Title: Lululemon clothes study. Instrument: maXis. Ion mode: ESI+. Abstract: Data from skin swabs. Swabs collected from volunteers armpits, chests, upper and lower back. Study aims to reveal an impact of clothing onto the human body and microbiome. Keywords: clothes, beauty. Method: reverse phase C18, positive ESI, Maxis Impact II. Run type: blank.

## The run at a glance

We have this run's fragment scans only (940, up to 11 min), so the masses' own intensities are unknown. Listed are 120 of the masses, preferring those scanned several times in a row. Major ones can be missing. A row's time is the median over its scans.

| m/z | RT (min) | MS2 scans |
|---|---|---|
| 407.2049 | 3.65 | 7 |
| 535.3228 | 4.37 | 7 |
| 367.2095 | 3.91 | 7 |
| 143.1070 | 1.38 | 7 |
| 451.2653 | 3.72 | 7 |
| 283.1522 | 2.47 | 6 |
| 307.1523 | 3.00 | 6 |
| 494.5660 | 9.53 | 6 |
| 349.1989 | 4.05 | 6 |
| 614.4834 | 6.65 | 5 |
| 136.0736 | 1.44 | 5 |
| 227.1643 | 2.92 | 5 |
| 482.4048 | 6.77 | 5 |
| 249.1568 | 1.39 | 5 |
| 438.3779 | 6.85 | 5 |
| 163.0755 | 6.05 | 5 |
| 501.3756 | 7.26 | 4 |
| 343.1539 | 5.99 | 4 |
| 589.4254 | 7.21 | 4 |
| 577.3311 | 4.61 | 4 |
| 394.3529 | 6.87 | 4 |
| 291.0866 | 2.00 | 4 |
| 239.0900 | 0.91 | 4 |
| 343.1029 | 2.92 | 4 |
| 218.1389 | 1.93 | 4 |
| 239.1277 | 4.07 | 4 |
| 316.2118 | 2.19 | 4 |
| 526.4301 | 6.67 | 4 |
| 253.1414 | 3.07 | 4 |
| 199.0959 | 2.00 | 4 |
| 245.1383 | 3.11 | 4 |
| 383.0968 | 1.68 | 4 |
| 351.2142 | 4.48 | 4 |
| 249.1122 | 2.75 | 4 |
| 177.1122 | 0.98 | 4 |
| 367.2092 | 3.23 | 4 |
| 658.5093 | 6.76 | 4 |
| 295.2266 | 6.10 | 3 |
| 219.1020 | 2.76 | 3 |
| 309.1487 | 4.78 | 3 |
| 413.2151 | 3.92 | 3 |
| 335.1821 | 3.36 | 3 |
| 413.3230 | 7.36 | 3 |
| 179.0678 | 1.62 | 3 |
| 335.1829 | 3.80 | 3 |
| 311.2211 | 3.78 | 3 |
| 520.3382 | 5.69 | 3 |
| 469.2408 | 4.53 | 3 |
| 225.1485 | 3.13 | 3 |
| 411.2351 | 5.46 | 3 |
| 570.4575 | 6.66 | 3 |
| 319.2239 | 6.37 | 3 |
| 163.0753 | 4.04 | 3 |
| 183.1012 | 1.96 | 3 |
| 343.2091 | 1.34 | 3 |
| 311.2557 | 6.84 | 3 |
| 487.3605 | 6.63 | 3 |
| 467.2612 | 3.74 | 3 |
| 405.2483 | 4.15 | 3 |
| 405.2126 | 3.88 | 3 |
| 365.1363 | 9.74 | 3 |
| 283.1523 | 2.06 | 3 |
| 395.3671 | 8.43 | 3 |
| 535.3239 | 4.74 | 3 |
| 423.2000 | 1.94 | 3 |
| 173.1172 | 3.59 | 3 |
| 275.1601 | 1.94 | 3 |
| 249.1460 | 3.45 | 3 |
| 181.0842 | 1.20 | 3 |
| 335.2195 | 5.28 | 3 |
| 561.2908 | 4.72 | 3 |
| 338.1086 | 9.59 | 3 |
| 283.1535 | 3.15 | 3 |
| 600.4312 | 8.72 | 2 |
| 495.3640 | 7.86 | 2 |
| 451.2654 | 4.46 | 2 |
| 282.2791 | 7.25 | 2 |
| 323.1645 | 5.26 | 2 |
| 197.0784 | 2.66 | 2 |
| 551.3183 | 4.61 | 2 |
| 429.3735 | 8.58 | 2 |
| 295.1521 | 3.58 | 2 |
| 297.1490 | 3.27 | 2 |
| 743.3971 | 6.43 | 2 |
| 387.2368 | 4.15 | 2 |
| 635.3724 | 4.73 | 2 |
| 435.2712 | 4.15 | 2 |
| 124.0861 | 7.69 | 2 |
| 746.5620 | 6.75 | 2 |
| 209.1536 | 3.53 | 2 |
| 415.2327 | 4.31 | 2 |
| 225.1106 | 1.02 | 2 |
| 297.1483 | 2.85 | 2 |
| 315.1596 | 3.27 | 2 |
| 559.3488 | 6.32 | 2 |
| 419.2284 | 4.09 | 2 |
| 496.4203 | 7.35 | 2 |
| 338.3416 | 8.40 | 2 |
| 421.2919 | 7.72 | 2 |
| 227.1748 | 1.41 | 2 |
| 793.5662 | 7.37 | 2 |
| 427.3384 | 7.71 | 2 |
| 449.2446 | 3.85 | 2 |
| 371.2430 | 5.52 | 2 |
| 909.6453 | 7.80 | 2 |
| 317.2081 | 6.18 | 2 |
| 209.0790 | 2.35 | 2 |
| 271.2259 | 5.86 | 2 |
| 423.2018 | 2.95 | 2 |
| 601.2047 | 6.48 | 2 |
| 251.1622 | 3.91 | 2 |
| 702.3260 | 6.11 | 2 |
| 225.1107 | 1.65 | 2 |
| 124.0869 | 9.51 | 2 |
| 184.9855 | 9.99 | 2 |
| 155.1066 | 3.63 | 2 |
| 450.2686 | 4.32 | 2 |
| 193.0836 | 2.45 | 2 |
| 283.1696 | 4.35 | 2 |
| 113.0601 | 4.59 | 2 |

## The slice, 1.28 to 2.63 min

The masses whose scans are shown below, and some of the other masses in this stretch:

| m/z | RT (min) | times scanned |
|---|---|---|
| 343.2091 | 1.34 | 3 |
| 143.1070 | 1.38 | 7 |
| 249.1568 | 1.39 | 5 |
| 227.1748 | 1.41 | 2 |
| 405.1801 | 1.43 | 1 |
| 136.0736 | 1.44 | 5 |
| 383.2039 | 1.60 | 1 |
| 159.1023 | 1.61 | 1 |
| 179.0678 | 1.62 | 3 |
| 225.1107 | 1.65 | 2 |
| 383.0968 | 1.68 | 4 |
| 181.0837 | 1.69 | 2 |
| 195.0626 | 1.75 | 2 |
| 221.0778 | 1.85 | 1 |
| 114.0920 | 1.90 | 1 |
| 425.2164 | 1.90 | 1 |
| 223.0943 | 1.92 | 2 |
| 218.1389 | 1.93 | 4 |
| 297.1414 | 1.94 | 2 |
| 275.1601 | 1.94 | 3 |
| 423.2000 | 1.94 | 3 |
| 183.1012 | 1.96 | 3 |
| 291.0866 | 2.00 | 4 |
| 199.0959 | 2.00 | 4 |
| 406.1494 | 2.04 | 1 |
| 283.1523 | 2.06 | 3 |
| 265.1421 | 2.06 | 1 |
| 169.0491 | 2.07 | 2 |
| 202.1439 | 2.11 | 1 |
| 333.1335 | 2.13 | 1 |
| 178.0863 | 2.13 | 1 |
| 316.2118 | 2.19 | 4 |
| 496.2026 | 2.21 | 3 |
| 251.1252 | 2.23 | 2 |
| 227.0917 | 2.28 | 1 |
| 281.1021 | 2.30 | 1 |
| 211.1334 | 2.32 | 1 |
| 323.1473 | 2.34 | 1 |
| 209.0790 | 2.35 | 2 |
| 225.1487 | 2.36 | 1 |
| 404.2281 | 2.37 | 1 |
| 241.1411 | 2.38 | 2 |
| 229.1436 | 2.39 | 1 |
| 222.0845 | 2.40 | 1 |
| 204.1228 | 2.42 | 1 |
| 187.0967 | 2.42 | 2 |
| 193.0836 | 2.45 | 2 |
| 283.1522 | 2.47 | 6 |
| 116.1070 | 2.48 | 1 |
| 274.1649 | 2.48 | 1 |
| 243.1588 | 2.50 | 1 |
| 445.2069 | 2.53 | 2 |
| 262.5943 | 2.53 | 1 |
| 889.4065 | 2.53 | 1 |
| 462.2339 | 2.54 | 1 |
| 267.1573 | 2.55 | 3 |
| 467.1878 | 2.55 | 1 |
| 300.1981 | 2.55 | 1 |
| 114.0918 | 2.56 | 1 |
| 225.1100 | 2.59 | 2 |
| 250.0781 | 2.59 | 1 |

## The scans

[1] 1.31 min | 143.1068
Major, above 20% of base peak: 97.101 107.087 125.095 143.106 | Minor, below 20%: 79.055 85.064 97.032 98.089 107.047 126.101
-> Likely formula C8H14O2 ([M+H]+, ion C8H15O2+). Estimated probability 0.95. Class: Lactones.
Assigned peaks: 143.106 = C8H15O2+ precursor; 125.095 = C8H13O+ (loss of H2O); 107.087 = C8H11+ (loss of 2 H2O); 97.101 = C7H13+ (loss of CH2O2); 85.064 = C5H9O+ (loss of C3H6O); 79.055 = C6H7+
Ranked candidates for C8H14O2 [M+H]+: CCCC1CCCC(=O)O1: 0.24; gamma-Octanolactone, CCCCC1CCC(=O)O1: 0.12; other: 0.64

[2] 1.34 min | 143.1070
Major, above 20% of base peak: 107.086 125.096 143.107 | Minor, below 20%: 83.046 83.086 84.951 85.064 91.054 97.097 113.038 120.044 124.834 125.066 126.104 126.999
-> Likely formula C8H14O2 ([M+H]+, ion C8H15O2+). Estimated probability 0.92.
Assigned peaks: 143.107 = C8H15O2+ precursor; 125.096 = C8H13O+ (loss of H2O); 107.086 = C8H11+ (loss of 2 H2O); 91.054 = C7H7+; 85.064 = C5H9O+ (loss of C3H6O); 83.086 = C6H11+ (loss of C2H4O2)
Ranked candidates for C8H14O2 [M+H]+: gamma-Octanolactone, CCCCC1CCC(=O)O1: 0.19; CCCC1CCCC(=O)O1: 0.08; other: 0.73

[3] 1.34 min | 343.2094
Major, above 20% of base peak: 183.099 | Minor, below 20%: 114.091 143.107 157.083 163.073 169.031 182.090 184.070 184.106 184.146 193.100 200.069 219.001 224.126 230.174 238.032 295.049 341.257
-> Composition C16H32NaO6+; not identified further. Estimated probability 0.99.
Assigned peaks: 183.099 = C8H16NaO3+; 157.083 = C6H14NaO3+; 143.107 = C8H15O2+

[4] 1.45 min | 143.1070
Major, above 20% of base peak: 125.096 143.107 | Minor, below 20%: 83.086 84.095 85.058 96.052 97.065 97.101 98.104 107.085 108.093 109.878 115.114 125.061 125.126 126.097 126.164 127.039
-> Likely formula C8H14O2 ([M+H]+, ion C8H15O2+). Estimated probability 0.95.
Assigned peaks: 143.107 = C8H15O2+ precursor; 125.096 = C8H13O+ (loss of H2O); 107.085 = C8H11+ (loss of 2 H2O); 97.101 = C7H13+ (loss of CH2O2); 97.065 = C6H9O+ (loss of C2H6O); 83.086 = C6H11+ (loss of C2H4O2)
Ranked candidates for C8H14O2 [M+H]+: gamma-Octanolactone, CCCCC1CCC(=O)O1: 0.10; 3,6-Octanedione, CCC(=O)CCC(=O)CC: 0.04; 6-methylheptane-2,5-dione, CC(=O)CCC(=O)C(C)C: 0.04; 3-methylheptane-2,6-dione, CC(=O)CCC(C)C(C)=O: 0.03; 2,5-Octanedione, CCCC(=O)CCC(C)=O: 0.03; other: 0.76

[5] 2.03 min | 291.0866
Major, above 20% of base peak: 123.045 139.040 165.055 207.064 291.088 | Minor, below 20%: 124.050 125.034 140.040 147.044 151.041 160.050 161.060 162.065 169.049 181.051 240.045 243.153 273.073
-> Formula C15H14O6, ion [M+H]+. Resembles epicatechin (Oc1cc(O)c2c(c1)OC(c1ccc(O)c(O)c1)C(O)C2) but not peak for peak; possibly an isomer. The isomer 3`,4,4`,5,7-Pentahydroxyflavan (Oc1cc(O)c2c(c1)OC(c1ccc(O)c(O)c1)CC2O) fits about as well.
Assigned peaks: 291.088 = C15H15O6+ precursor; 273.073 = C15H13O5+ (loss of H2O); 207.064 = C11H11O4+ (loss of C4H4O2); 181.051 = C9H9O4+; 169.049 = C8H9O4+; 165.055 = C9H9O3+; 161.060 = C10H9O2+; 151.041 = C8H7O3+; 147.044 = C9H7O2+; 139.040 = C7H7O3+; 123.045 = C7H7O2+

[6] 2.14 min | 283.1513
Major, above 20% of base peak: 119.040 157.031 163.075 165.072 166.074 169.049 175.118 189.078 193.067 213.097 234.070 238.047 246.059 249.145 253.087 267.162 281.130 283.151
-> Best ion formula, uncertain: C15H23O5+. This scan alone may not settle the call. Some main peaks are unassigned, so the spectrum may be mixed.

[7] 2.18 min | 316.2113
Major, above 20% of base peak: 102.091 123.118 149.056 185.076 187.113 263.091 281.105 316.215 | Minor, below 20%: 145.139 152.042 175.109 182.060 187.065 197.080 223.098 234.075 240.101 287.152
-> Best ion formula, uncertain: C16H30NO5+. This scan alone may not settle the call. Some main peaks are unassigned, so the spectrum may be mixed.

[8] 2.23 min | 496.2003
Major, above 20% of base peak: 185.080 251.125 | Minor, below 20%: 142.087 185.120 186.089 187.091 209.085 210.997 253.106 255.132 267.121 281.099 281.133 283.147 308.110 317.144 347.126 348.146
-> Likely formula C20H30O13 ([M+NH4]+, ion C20H34NO13+). This scan alone may not settle the call. Estimated probability 0.90.
Assigned peaks: 348.146 = C18H22NO6+; 317.144 = C11H25O10+; 267.121 = C14H19O5+; 253.106 = C13H17O5+; 251.125 = C14H19O4+; 185.080 = C9H13O4+
Ranked candidates for C20H30O13 [M+NH4]+: COc1cc(OC2OC(COC3OCC(O)C(O)C3O)C(O)C(O)C2O)cc(OC)c1OC: 0.11; Kelampayoside A, COc1cc(OC2OC(COC3OCC(O)(CO)C3O)C(O)C(O)C2O)cc(OC)c1OC: 0.05; other: 0.84

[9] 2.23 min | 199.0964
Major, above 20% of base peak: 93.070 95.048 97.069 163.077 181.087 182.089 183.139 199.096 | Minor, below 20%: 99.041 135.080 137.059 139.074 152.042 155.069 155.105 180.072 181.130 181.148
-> Best ion formula, uncertain: C10H15O4+. Estimated probability 0.83.
Assigned peaks: 199.096 = C10H15O4+ precursor; 181.087 = C10H13O3+ (loss of H2O); 163.077 = C10H11O2+ (loss of 2 H2O); 155.105 = C9H15O2+ (loss of CO2); 155.069 = C8H11O3+ (loss of C2H4O); 139.074 = C8H11O2+ (loss of C2H4O2); 137.059 = C8H9O2+ (loss of C2H6O2); 135.080 = C9H11O+ (loss of CH2O2 + H2O); 95.048 = C6H7O+; 93.070 = C7H9+
Ranked candidates for C10H14O4 [M+H]+: CC1OC(=O)C2=C(O)CCCC2C1O: 0.17; Cephalosporolide F, CC1CCC2(CC3OC(=O)CC3O2)O1: 0.16; O=C1CC2CCCC3(OCCO3)C2O1: 0.03; CC1CC(O)C2=C(O1)C(O)CCC2=O (in silico): 0.03; other: 0.61

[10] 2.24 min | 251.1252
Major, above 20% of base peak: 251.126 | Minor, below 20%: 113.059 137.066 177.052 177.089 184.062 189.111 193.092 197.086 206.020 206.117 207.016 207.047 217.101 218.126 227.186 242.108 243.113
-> Best ion formula, uncertain: C12H20NaO4+. This scan alone may not settle the call.

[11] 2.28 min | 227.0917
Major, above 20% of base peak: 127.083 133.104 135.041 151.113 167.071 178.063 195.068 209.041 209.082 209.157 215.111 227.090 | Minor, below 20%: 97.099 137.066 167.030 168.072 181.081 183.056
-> Best ion formula, uncertain: C11H15O5+. Some main peaks are unassigned, so the spectrum may be mixed.

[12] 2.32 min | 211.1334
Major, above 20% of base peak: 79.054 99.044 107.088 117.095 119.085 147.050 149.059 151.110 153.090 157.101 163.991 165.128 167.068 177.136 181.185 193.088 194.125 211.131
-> Composition C12H19O3+; not identified further.

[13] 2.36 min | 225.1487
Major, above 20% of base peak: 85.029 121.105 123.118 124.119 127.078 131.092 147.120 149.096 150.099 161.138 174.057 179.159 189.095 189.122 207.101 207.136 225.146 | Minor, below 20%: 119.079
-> Composition C13H21O3+; not identified further. Some main peaks are unassigned, so the spectrum may be mixed.

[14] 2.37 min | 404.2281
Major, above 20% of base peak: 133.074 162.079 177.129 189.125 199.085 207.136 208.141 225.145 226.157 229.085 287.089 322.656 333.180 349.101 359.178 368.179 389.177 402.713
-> Best ion formula, uncertain: C19H34NO8+. This scan alone may not settle the call. Some main peaks are unassigned, so the spectrum may be mixed.

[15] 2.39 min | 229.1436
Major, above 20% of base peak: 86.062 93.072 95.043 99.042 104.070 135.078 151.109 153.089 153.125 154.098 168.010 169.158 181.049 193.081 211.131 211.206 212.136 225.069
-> Composition C12H21O4+; not identified further. This scan alone may not settle the call. Some main peaks are unassigned, so the spectrum may be mixed.

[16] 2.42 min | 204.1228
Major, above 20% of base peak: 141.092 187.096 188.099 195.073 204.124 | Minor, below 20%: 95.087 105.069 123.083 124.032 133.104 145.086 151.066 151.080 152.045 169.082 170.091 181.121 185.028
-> Composition C9H18NO4+; not identified further.

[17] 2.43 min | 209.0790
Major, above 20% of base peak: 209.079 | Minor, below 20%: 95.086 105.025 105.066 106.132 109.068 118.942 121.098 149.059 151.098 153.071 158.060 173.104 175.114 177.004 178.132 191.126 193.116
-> Best ion formula, uncertain: C9H14NaO4+. This scan alone may not settle the call.

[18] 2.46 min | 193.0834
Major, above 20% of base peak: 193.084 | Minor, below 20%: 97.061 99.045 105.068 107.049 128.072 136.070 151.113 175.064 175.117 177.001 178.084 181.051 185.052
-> Best ion formula, uncertain: C9H14NaO3+. This scan alone may not settle the call.

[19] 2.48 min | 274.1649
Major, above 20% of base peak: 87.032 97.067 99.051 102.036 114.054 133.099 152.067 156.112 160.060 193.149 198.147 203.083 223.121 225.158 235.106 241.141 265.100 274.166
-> Best ion formula, uncertain: C13H24NO5+. This scan alone may not settle the call.

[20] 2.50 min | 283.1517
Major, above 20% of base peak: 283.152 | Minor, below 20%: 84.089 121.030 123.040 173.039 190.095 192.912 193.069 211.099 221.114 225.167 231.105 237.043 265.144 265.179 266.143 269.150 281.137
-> Best ion formula, uncertain: C15H23O5+. This scan alone may not settle the call.

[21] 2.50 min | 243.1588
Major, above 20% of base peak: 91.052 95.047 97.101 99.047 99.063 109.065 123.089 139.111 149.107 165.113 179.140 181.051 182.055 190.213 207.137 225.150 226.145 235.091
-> Best ion formula, uncertain: C13H23O4+. Some main peaks are unassigned, so the spectrum may be mixed.

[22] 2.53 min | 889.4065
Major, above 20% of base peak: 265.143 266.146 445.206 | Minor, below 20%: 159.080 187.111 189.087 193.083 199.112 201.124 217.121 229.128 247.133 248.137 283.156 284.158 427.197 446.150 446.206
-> Best ion formula, uncertain: C42H65O20+. Estimated probability 0.68.
Assigned peaks: 427.197 = C21H31O9+; 283.156 = C15H23O5+; 265.143 = C15H21O4+; 247.133 = C15H19O3+; 217.121 = C14H17O2+; 199.112 = C14H15O+; 187.111 = C13H15O+

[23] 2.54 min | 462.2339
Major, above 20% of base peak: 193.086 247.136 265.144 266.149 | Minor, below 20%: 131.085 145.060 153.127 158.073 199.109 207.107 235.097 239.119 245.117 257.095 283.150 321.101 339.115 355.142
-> Best ion formula, uncertain: C21H36NO10+. This scan alone may not settle the call. Estimated probability 0.80.
Assigned peaks: 265.144 = C15H21O4+; 245.117 = C15H17O3+; 235.097 = C13H15O4+; 193.086 = C11H13O3+; 153.127 = C10H17O+; 131.085 = C10H11+

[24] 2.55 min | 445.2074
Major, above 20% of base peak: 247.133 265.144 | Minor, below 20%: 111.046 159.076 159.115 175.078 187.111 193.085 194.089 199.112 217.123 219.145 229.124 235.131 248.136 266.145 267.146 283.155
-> Level 3: C21H32O10 | [M+H]+ | CC(C=CC1(O)C2(C)COC1(C)CC(OC1OC(CO)C(O)C(O)C1O)C2)=CC(=O)O or isomer.
Assigned peaks: 265.144 = C15H21O4+; 247.133 = C15H19O3+; 235.131 = C14H19O3+; 229.124 = C15H17O2+; 217.123 = C14H17O2+; 199.112 = C14H15O+; 193.085 = C11H13O3+; 187.111 = C13H15O+; 111.046 = C6H7O2+

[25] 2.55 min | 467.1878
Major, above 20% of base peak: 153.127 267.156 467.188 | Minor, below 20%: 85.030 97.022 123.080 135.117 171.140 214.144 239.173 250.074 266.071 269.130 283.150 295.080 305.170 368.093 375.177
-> Appears at about the same time as scan 24, and together they fit one molecule, C21H32O10, as [M+H]+ there and [M+Na]+ here. So this ion is probably C21H32NaO10+.
Assigned peaks: 467.188 = C21H32NaO10+ precursor; 305.170 = C16H26NaO4+; 283.150 = C13H24NaO5+; 267.156 = C13H24NaO4+; 171.140 = C10H19O2+; 153.127 = C10H17O+; 135.117 = C10H15+; 123.080 = C8H11O+; 85.030 = C4H5O2+

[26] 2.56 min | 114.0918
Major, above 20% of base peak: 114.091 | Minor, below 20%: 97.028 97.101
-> Best ion formula, uncertain: C6H12NO+. This scan alone may not settle the call.

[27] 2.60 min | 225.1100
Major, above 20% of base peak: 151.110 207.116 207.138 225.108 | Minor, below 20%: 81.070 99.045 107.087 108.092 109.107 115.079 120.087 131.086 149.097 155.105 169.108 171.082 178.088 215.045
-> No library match. No formula scored well. Precursor loses C2H2O3 to 151.110. Small ions: 81.070 C6H9+.

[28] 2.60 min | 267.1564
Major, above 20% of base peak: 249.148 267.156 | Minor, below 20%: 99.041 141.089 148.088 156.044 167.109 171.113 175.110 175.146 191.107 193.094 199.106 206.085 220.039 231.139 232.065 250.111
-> Composition C15H23O4+; not identified further. This scan alone may not settle the call.

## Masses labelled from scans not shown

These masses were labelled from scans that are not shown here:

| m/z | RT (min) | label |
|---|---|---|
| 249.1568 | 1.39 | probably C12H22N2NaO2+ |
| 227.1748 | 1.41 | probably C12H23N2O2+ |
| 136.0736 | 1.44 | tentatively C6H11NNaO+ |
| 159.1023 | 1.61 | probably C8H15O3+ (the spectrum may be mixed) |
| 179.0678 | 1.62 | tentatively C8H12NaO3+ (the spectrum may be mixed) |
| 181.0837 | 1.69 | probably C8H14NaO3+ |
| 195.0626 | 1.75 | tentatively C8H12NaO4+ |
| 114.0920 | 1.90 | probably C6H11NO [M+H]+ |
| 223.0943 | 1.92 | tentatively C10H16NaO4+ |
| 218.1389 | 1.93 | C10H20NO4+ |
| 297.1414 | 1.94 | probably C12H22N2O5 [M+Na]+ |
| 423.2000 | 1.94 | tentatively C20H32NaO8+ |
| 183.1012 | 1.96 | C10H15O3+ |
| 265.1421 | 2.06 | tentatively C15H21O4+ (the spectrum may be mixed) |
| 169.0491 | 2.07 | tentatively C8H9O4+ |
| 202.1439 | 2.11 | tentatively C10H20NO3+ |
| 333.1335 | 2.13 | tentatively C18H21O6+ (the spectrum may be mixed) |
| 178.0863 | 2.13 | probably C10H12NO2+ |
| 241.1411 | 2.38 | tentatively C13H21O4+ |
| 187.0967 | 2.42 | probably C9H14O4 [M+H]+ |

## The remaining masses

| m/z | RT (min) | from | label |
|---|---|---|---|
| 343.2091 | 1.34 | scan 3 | C16H32NaO6+ |
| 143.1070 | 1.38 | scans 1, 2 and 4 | probably C8H14O2 [M+H]+ |
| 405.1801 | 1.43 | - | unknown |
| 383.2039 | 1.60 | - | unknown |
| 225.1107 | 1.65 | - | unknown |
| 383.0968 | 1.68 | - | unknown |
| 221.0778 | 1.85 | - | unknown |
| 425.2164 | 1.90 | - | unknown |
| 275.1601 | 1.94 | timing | probably [M+H]+ of the molecule that gives 297.1414 (C12H22N2O5) |
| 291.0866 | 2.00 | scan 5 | tentatively epicatechin or an isomer, C15H14O6 [M+H]+ |
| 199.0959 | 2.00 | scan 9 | tentatively C10H15O4+ |
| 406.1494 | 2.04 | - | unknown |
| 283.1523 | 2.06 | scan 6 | tentatively C15H23O5+ (the spectrum may be mixed) |
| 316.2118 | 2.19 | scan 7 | tentatively C16H30NO5+ (the spectrum may be mixed) |
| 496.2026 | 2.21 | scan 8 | probably C20H30O13 [M+NH4]+ |
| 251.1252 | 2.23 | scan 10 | tentatively C12H20NaO4+ |
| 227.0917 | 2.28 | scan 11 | tentatively C11H15O5+ (the spectrum may be mixed) |
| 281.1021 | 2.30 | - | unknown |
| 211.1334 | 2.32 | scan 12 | probably C12H19O3+ |
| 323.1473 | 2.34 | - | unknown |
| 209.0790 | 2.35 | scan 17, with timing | probably [M+Na]+ of the molecule that gives 187.0967 (C9H14O4) |
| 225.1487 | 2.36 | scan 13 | probably C13H21O3+ (the spectrum may be mixed) |
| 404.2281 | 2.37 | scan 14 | tentatively C19H34NO8+ (the spectrum may be mixed) |
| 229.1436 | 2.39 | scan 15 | probably C12H21O4+ (the spectrum may be mixed) |
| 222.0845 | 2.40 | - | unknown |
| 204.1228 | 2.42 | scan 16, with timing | probably [M+NH4]+ of the molecule that gives 187.0967 (C9H14O4) |
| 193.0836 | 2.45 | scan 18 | tentatively C9H14NaO3+ |
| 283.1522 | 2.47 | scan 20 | tentatively C15H23O5+ |
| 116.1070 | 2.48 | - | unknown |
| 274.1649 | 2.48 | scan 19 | tentatively C13H24NO5+ |
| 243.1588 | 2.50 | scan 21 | tentatively C13H23O4+ (the spectrum may be mixed) |
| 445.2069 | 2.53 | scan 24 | tentatively CC(C=CC1(O)C2(C)COC1(C)CC(OC1OC(CO)C(O)C(O)C1O)C2)=CC(=O)O or an isomer, C21H32O10 [M+H]+ |
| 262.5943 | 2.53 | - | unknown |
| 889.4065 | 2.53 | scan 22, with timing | probably [2M+H]+ of the molecule that gives 445.2069 (C21H32O10) |
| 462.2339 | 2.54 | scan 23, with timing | probably [M+NH4]+ of the molecule that gives 445.2069 (C21H32O10) |
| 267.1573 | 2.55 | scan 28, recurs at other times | probably C15H23O4+ (perhaps background, or a peak's tail) |
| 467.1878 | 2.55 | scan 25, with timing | probably [M+Na]+ of the molecule that gives 445.2069 (C21H32O10) |
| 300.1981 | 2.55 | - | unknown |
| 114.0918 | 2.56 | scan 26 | tentatively C6H12NO+ |
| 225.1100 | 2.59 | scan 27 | unknown |
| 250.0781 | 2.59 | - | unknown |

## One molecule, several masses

- At 1.94 min, 2 masses probably come from one molecule, C12H22N2O5: 297.1414 [M+Na]+ and 275.1601 [M+H]+.
- At 2.42 min, 3 masses probably come from one molecule, C9H14O4: 187.0967 [M+H]+, 209.0790 [M+Na]+ and 204.1228 [M+NH4]+.
- At 2.53 min, 4 masses probably come from one molecule, tentatively CC(C=CC1(O)C2(C)COC1(C)CC(OC1OC(CO)C(O)C(O)C1O)C2)=CC(=O)O or an isomer (C21H32O10): 445.2069 [M+H]+, 467.1878 [M+Na]+, 462.2339 [M+NH4]+ and 889.4065 [2M+H]+.